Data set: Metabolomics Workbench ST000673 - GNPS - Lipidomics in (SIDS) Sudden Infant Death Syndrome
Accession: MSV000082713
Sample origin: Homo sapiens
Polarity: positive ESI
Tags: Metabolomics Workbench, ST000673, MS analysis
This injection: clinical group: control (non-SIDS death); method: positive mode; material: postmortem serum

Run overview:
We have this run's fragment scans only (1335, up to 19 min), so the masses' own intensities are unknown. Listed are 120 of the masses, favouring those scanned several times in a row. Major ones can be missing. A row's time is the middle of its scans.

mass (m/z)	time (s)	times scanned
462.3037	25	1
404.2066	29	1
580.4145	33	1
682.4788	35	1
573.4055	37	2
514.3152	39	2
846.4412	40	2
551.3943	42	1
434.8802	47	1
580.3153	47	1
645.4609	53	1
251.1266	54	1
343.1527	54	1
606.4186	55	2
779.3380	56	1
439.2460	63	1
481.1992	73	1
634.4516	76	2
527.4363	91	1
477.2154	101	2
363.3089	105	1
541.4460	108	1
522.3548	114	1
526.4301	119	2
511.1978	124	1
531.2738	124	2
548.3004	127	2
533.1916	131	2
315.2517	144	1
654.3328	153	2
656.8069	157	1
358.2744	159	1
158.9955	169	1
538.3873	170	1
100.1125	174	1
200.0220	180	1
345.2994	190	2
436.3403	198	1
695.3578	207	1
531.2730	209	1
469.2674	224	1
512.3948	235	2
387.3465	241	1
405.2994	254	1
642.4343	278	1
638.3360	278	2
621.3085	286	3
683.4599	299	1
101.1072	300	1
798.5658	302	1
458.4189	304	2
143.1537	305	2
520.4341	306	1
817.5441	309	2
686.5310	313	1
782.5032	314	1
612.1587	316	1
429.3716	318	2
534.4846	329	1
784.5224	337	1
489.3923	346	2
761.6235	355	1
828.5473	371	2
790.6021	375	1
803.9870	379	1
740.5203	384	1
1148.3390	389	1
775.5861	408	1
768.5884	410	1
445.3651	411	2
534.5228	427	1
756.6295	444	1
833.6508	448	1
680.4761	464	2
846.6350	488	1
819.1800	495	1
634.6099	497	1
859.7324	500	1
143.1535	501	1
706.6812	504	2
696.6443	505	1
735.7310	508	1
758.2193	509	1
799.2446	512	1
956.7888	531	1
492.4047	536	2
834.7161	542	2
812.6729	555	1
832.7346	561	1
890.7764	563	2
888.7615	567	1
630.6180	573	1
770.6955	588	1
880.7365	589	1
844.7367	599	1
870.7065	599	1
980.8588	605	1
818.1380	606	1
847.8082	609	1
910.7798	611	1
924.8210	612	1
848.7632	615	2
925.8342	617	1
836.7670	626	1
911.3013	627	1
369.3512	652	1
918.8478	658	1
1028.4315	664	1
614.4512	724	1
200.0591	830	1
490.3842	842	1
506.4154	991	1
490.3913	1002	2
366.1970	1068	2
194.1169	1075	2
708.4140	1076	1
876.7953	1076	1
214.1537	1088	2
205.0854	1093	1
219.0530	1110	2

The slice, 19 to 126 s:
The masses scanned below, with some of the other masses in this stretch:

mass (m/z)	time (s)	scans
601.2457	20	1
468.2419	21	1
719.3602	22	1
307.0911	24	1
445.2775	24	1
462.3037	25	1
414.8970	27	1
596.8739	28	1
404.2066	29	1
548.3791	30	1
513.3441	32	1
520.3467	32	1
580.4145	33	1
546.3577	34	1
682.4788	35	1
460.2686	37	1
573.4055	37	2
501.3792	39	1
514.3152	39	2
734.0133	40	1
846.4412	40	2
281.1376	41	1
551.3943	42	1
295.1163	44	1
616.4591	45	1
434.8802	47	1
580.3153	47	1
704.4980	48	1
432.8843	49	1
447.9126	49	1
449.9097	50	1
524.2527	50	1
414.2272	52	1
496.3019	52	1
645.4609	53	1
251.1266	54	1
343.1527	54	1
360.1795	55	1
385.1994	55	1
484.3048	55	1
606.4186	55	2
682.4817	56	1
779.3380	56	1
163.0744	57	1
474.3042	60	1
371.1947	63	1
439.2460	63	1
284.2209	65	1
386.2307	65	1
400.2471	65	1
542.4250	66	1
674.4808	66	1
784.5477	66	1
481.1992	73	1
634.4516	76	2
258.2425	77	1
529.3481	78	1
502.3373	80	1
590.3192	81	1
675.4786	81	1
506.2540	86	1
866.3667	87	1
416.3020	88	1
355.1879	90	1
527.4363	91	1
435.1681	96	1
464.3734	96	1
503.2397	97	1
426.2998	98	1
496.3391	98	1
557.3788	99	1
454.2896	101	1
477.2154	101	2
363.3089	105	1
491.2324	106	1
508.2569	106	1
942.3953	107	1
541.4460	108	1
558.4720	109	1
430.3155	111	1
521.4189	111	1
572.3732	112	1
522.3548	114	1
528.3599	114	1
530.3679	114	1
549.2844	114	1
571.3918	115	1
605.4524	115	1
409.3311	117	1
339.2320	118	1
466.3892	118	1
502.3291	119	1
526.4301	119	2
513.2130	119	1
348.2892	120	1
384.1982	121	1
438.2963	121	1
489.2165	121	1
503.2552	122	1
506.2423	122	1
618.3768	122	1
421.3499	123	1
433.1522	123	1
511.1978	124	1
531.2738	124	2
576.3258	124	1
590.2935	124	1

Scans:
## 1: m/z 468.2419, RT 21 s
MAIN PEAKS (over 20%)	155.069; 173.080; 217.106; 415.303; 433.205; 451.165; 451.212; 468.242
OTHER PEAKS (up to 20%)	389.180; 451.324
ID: Ion C20H38NO11+, likely [M+NH4]+ of C20H34O11; structure open. Confidence 0.89. Class: Carboxylic acids and derivatives.
Annotated peaks:
  m/z 468.242 precursor
  m/z 433.205 C20H33O10+
  m/z 389.180 C18H29O9+
  m/z 217.106 C10H17O5+
  m/z 173.080 C8H13O4+
  m/z 155.069 C8H11O3+
Chance of each structure for C20H34O11 [M+NH4]+:
  0.11 O=C(O)CCCCC(=O)OCCOCCOC(=O)CCCCC(=O)OCCOCCO (in silico)
  0.89 not listed

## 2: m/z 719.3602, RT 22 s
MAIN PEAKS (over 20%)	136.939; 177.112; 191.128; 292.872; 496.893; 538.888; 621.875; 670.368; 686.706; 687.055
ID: Ion formula probably C36H56NaO13+.

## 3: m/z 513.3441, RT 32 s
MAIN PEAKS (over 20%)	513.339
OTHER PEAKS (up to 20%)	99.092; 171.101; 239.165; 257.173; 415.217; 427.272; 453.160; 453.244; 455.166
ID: The ion at 257.173 would be the monomer if this is a proton-bound dimer. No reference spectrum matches. No confident formula. Small ions: 99.092 C5H11N2+.

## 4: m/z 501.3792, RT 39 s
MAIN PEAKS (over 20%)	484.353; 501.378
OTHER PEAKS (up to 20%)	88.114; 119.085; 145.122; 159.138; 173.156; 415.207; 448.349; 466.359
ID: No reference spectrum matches. No confident formula. Precursor loses NH3 to 484.353. Small ions: 159.138 C9H19O2+, 119.085 C9H11+.

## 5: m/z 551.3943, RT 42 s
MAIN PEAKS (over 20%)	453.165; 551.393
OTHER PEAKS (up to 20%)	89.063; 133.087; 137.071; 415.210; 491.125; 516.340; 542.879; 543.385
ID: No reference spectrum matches. No confident formula. Small ions: 133.087 C6H13O3+.

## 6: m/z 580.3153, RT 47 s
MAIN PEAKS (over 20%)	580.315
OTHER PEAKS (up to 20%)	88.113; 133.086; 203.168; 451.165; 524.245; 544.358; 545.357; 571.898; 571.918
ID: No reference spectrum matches. No confident formula.

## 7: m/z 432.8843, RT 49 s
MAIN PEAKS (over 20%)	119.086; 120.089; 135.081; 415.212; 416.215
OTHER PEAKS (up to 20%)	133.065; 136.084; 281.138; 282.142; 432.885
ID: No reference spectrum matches. No confident formula. Small ions: 135.081 C9H11O+, 119.086 C9H11+.

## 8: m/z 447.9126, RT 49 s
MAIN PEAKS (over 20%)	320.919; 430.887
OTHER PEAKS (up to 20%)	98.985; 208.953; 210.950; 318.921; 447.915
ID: Reads as inorganic or metal-containing ion. Confidence 0.80.

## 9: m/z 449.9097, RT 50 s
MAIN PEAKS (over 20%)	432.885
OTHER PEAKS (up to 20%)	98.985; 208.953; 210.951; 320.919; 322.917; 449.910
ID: Reads as inorganic or metal-containing ion. Confidence 0.80.

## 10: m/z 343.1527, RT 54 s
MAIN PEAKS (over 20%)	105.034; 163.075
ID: Composition C20H23O5+; not identified further. Confidence 1.00. Class: Benzene and substituted derivatives.
Annotated peaks:
  m/z 163.075 C10H11O2+
  m/z 105.034 C7H5O+

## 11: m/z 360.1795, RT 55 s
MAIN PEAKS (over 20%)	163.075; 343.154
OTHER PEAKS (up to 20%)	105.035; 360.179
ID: Tentatively Di(propylene glycol) dibenzoate, CC(COCC(C)OC(=O)c1ccccc1)OC(=O)c1ccccc1 or a related isomer (C20H22O5, [M+NH4]+). Confidence 0.58.
Annotated peaks:
  m/z 360.179 precursor
  m/z 343.154 C20H23O5+
  m/z 163.075 C10H11O2+
Chance of each structure for C20H22O5 [M+NH4]+:
  0.40 Di(propylene glycol) dibenzoate, CC(COCC(C)OC(=O)c1ccccc1)OC(=O)c1ccccc1
  0.08 3-(3-benzoyloxypropoxy)propyl benzoate, O=C(OCCCOCCCOC(=O)c1ccccc1)c1ccccc1
  0.04 2-(2-benzoyloxypropoxy)propyl benzoate, CC(COC(=O)c1ccccc1)OCC(C)OC(=O)c1ccccc1
  0.03 2-(1-benzoyloxypropan-2-yloxy)propyl benzoate, CC(COC(=O)c1ccccc1)OC(C)COC(=O)c1ccccc1
  0.45 not listed

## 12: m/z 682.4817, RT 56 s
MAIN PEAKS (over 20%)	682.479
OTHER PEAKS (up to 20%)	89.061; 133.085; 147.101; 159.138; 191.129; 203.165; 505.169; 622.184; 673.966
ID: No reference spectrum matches. No confident formula. Small ions: 159.138 C9H19O2+.

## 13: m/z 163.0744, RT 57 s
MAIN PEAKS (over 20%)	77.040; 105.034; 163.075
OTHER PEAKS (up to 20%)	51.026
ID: Composition C10H11O2+; not identified further. Possibly formed in the source. Confidence 0.91.
Annotated peaks:
  m/z 163.075 precursor
  m/z 105.034 C7H5O+

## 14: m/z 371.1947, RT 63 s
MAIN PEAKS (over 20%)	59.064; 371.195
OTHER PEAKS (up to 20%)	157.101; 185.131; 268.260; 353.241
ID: Ion formula probably C21H27N2O4+. Another ion of the same compound would help confirm this.

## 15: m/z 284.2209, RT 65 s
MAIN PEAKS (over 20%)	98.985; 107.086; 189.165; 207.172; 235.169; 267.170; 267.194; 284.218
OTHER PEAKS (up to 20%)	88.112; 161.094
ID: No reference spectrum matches. No confident formula. Small ions: 107.086 C8H11+, 88.112 C5H14N+.

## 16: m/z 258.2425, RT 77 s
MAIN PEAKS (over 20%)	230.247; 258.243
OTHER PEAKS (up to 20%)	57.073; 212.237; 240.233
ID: Ion C15H32NO2+, likely [M+H]+ of C15H31NO2; structure open. Confidence 0.92.
Annotated peaks:
  m/z 258.243 precursor
  m/z 240.233 C15H30NO+
  m/z 230.247 C14H32NO+
  m/z 212.237 C14H30N+

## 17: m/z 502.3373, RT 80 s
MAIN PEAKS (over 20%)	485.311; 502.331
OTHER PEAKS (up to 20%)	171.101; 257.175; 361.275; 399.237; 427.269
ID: Ion C26H48NO8+, likely [M+NH4]+ of C26H44O8; structure open. Confidence 0.96.
Annotated peaks:
  m/z 485.311 C26H45O8+
  m/z 427.269 C23H39O7+
  m/z 399.237 C21H35O7+
  m/z 361.275 C23H37O3+
  m/z 257.175 C14H25O4+
  m/z 171.101 C9H15O3+

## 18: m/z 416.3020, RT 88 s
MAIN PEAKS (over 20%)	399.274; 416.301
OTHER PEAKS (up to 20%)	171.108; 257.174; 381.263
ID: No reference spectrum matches. Ranked ion formulas (unconfirmed): C22H42NO6+, score 0.33.

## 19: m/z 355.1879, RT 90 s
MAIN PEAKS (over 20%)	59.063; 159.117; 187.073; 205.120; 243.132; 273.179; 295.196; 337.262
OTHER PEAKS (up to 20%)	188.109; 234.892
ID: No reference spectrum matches. No confident formula. Small ions: 159.117 C12H15+.

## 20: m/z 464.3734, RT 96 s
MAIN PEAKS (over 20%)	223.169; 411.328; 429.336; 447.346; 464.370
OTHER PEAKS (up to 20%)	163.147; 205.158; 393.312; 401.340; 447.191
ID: Ion formula probably C28H50NO4+. Confidence 0.81.
Annotated peaks:
  m/z 464.370 precursor
  m/z 447.346 C28H47O4+
  m/z 429.336 C28H45O3+
  m/z 411.328 C28H43O2+
  m/z 401.340 C27H45O2+
  m/z 223.169 C14H23O2+
  m/z 205.158 C14H21O+
  m/z 163.147 C12H19+

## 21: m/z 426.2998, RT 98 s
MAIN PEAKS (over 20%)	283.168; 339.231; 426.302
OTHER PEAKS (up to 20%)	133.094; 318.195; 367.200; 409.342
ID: Composition C27H40NO3+; not identified further. Confidence 0.94.
Annotated peaks:
  m/z 426.302 precursor
  m/z 339.231 C23H31O2+
  m/z 283.168 C19H23O2+

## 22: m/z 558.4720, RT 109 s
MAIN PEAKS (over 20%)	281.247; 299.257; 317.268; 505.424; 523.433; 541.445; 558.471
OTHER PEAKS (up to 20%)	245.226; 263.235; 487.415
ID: Ion formula probably C32H64NO6+. Confidence 0.89.
Annotated peaks:
  m/z 558.471 precursor
  m/z 541.445 C32H61O6+
  m/z 523.433 C32H59O5+
  m/z 505.424 C32H57O4+
  m/z 487.415 C32H55O3+
  m/z 317.268 C18H37O4+
  m/z 299.257 C18H35O3+
  m/z 281.247 C18H33O2+
  m/z 245.226 C18H29+

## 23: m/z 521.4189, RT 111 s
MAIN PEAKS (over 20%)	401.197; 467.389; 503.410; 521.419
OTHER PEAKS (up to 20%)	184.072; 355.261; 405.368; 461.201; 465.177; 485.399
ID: Ion formula probably C32H57O5+. Confidence 0.60.
Annotated peaks:
  m/z 521.419 precursor
  m/z 503.410 C32H55O4+
  m/z 485.399 C32H53O3+
  m/z 467.389 C32H51O2+
Chance of each structure for C32H56O5 [M+H]+:
  0.38 CCCCCCCCOC(=O)CCC(C)C1CCC2C3C(O)CC4CC(O)CCC4(C)C3CC(O)C12C
  0.04 CC(C)CCCCCOC(=O)CCC(C)C1CCC2C3C(O)CC4CC(O)CCC4(C)C3CC(O)C12C
  0.58 not listed

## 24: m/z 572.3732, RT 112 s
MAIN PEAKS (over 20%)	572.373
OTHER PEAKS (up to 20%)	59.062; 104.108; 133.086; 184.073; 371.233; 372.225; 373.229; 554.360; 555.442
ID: Ion C30H55NO7P+, likely [M+H]+ of C30H54NO7P; structure open. Confidence 0.80. Class: Glycerophospholipids.
Annotated peaks:
  m/z 572.373 precursor
  m/z 554.360 C30H53NO6P+
  m/z 371.233 C20H36O4P+
  m/z 184.073 C5H15NO4P+
  m/z 104.108 C5H14NO+

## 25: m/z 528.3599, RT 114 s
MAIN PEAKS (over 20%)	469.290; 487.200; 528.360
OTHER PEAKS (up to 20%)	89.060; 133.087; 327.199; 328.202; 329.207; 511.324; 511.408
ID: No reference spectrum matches. No confident formula. Small ions: 89.060 C4H9O2+. Commonly read as 89.060 (polyethylene glycol unit), though other structures fit.

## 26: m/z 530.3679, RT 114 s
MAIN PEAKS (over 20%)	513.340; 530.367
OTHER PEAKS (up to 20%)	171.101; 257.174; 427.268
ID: Ion C28H52NO8+, likely [M+NH4]+ of C28H48O8; structure open. Confidence 0.84.
Annotated peaks:
  m/z 530.367 precursor
  m/z 513.340 C28H49O8+
  m/z 427.268 C23H39O7+
  m/z 257.174 C14H25O4+
  m/z 171.101 C9H15O3+
Chance of each structure for C28H48O8 [M+NH4]+:
  0.14 CC1(C)COC(=O)CCCCCCCC(=O)OCC(C)(C)COC(=O)CCCCCCCC(=O)OC1 (in silico)
  0.86 not listed

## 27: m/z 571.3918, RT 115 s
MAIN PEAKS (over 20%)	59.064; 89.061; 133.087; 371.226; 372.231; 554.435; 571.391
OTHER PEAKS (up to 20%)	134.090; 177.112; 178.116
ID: Ion formula probably C30H55N2O8+. Another ion of the same compound would help confirm this.

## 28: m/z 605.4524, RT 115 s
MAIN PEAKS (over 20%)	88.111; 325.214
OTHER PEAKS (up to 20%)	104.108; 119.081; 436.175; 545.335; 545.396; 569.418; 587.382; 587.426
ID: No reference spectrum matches. Ranked ion formulas (unconfirmed): C35H61N2O6+, score 0.10. Small ions: 119.081 C4H11N2O2+, 104.108 C5H14NO+, 88.111 C5H14N+. Commonly read as 104.108 (choline), though other structures fit.

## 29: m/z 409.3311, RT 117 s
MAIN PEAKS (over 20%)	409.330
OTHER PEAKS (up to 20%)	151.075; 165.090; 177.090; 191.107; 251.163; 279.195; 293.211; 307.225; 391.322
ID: Level 4: C25H45O4+.
Annotated peaks:
  m/z 409.330 precursor
  m/z 391.322 C25H43O3+
  m/z 307.225 C19H31O3+
  m/z 293.211 C18H29O3+
  m/z 279.195 C17H27O3+
  m/z 251.163 C15H23O3+
  m/z 191.107 C12H15O2+
  m/z 177.090 C11H13O2+
  m/z 165.090 C10H13O2+
  m/z 151.075 C9H11O2+

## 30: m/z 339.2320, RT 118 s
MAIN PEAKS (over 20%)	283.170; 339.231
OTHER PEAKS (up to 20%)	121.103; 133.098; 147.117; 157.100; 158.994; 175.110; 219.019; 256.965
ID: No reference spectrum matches. Ranked ion formulas (unconfirmed): C23H31O2+, score 0.27. Precursor loses C4H8 to 283.170. Small ions: 147.117 C11H15+.

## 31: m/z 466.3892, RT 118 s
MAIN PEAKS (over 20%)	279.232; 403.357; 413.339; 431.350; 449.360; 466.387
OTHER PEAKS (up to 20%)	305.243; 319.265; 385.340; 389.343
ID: A weak lead: FA 28:4;O2, C28H48O4, [M+NH4]+. Confidence 0.58.
Annotated peaks:
  m/z 466.387 precursor
  m/z 449.360 C28H49O4+
  m/z 431.350 C28H47O3+
  m/z 413.339 C28H45O2+
  m/z 403.357 C27H47O2+
  m/z 389.343 C26H45O2+
  m/z 279.232 C18H31O2+

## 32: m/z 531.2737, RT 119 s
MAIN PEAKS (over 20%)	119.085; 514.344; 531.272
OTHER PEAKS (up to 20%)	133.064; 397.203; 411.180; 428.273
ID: Ion formula probably C33H39O6+. Another ion of the same compound would help confirm this.

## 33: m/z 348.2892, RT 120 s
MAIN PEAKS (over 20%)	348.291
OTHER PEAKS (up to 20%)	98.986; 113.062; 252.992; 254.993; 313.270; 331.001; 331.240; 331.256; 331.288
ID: Ion formula probably C22H38NO2+. A better scan would help confirm this.

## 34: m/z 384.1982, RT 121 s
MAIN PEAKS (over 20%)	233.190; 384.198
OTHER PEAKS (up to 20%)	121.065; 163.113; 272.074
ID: Ion formula probably C23H30NO2S+. Confidence 0.66. Class: Benzothiazoles.
Annotated peaks:
  m/z 384.198 precursor
  m/z 272.074 C15H14NO2S+
  m/z 233.190 C16H25O+
  m/z 121.065 C8H9O+

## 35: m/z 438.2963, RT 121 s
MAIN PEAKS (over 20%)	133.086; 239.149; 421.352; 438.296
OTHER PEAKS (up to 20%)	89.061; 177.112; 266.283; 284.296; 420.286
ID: Ion formula probably C21H45NO6P+.

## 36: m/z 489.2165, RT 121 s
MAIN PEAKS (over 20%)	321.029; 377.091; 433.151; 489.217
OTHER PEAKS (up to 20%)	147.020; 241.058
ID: Ion formula probably C23H39O7P2+. Another ion of the same compound would help confirm this. Confidence 0.70.
Annotated peaks:
  m/z 489.217 precursor
  m/z 433.151 C19H31O7P2+
  m/z 377.091 C15H23O7P2+
  m/z 321.029 C11H15O7P2+
  m/z 147.020 C5H8O3P+

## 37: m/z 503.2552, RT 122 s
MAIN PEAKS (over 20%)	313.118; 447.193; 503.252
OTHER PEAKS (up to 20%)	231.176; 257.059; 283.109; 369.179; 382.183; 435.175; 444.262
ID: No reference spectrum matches. No confident formula. Precursor loses C4H8 to 447.193.

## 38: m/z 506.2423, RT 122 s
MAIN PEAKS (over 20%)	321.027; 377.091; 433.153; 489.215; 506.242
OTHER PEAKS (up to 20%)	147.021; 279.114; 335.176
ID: Ion C23H42NO7P2+, likely [M+NH4]+ of C23H38O7P2; structure open. Confidence 0.81.
Annotated peaks:
  m/z 506.242 precursor
  m/z 489.215 C23H39O7P2+
  m/z 433.153 C19H31O7P2+
  m/z 377.091 C15H23O7P2+
  m/z 321.027 C11H15O7P2+
  m/z 147.021 C5H8O3P+
Chance of each structure for C23H38O7P2 [M+NH4]+:
  0.18 CC(C)(C)c1cc(C(C)(C)C)c(OP2OCC3(CO2)COP(=O)(O)OC3)c(C(C)(C)C)c1 (in silico)
  0.82 not listed

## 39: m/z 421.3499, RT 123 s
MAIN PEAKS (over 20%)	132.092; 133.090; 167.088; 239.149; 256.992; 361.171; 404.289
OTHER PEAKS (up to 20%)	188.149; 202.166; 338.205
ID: Composition C23H49O6+; not identified further. A better scan would help confirm this.

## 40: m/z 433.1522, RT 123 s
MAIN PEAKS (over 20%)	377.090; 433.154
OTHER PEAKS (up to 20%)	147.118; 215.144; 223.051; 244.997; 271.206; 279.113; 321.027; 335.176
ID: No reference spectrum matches. No confident formula. Precursor loses C4H8 to 377.090, H3PO4 to 335.176. Small ions: 147.118 C11H15+.

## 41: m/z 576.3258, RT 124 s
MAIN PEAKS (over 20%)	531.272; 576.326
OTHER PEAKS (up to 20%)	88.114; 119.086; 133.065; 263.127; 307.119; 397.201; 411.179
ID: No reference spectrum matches. Ranked ion formulas (unconfirmed): C28H51NO9P+, score 0.12; C30H46N3O8+, score 0.09. Small ions: 119.086 C9H11+.

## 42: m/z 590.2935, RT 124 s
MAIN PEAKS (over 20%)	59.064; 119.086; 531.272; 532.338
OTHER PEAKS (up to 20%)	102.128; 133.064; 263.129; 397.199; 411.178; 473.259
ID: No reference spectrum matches. No confident formula. Small ions: 119.086 C9H11+, 102.128 C6H16N+.

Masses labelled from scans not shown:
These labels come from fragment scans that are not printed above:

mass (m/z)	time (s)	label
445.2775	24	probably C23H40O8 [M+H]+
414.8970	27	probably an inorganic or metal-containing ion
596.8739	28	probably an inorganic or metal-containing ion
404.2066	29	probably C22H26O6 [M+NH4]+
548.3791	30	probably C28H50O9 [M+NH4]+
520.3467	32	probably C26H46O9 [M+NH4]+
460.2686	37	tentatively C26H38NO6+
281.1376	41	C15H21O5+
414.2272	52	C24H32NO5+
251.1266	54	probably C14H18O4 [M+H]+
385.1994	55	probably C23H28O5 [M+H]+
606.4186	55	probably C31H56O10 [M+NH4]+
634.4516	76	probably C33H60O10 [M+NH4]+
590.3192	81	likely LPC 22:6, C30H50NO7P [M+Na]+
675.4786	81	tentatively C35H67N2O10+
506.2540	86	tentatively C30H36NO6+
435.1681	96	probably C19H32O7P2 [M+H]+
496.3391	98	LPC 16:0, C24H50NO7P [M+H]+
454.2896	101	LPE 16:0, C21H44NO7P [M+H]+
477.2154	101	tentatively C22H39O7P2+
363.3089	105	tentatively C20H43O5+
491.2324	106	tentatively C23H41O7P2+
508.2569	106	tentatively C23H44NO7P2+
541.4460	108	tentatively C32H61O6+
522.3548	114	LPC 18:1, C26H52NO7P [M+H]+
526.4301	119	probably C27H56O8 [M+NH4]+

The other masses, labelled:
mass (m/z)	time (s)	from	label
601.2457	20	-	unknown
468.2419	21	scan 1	probably C20H34O11 [M+NH4]+
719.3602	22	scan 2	tentatively C36H56NaO13+
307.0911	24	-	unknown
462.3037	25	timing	probably [M+NH4]+ of the molecule that gives 445.2775 (C23H40O8)
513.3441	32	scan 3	unknown
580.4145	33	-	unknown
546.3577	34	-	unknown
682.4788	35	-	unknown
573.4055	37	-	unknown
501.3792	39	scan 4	unknown
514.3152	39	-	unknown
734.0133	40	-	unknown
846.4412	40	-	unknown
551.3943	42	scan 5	unknown
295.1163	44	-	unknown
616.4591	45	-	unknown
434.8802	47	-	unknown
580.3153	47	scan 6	unknown
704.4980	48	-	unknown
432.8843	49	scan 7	unknown
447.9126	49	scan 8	probably an inorganic or metal-containing ion
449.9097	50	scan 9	probably an inorganic or metal-containing ion
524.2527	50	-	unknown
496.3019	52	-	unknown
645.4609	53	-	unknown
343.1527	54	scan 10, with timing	probably [M+H]+ of the molecule that gives 360.1795 (tentatively Di(propylene glycol) dibenzoate or an isomer), usually a lab contaminant
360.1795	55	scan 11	tentatively Di(propylene glycol) dibenzoate or an isomer, C20H22O5 [M+NH4]+, usually a lab contaminant
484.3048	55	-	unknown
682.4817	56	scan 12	unknown
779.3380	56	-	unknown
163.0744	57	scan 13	probably C10H11O2+
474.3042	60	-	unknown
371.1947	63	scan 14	tentatively C21H27N2O4+
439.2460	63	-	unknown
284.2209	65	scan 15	unknown
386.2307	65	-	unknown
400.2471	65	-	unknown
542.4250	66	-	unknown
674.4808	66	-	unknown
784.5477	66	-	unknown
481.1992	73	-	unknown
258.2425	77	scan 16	probably C15H31NO2 [M+H]+
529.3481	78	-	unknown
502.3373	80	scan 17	probably C26H44O8 [M+NH4]+
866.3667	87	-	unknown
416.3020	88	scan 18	unknown
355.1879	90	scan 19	unknown
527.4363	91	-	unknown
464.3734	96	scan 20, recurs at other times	tentatively C28H50NO4+ (perhaps background, or a peak's tail)
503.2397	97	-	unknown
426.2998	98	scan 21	C27H40NO3+
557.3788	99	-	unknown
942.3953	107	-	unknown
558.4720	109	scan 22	tentatively C32H64NO6+
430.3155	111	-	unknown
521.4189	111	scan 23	tentatively C32H57O5+
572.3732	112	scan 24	probably C30H54NO7P [M+H]+
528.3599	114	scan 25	unknown
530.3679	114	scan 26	probably C28H48O8 [M+NH4]+
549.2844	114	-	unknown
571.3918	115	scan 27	tentatively C30H55N2O8+
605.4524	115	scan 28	unknown
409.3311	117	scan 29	C25H45O4+
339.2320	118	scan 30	unknown
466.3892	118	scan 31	tentatively FA 28:4;O2, C28H48O4 [M+NH4]+
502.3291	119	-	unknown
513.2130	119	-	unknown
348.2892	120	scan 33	tentatively C22H38NO2+
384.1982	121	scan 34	tentatively C23H30NO2S+
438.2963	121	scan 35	tentatively C21H45NO6P+
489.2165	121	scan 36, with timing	probably [M+H]+ of the molecule that gives 506.2423 (C23H38O7P2)
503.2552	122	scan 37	unknown
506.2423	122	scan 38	probably C23H38O7P2 [M+NH4]+
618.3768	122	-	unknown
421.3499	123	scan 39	probably C23H49O6+
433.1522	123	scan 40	unknown
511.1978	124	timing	probably [M+Na]+ of the molecule that gives 506.2423 (C23H38O7P2)
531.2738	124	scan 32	tentatively C33H39O6+
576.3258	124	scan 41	unknown
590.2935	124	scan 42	unknown

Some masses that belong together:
- At 24 s, 2 masses probably come from one molecule, C23H40O8: 445.2775 [M+H]+ and 462.3037 [M+NH4]+.
- At 55 s, 2 masses probably come from one molecule, tentatively Di(propylene glycol) dibenzoate or an isomer (C20H22O5), usually a lab contaminant: 360.1795 [M+NH4]+ and 343.1527 [M+H]+.
- At 122 s, 3 masses probably come from one molecule, C23H38O7P2: 506.2423 [M+NH4]+, 489.2165 [M+H]+ and 511.1978 [M+Na]+.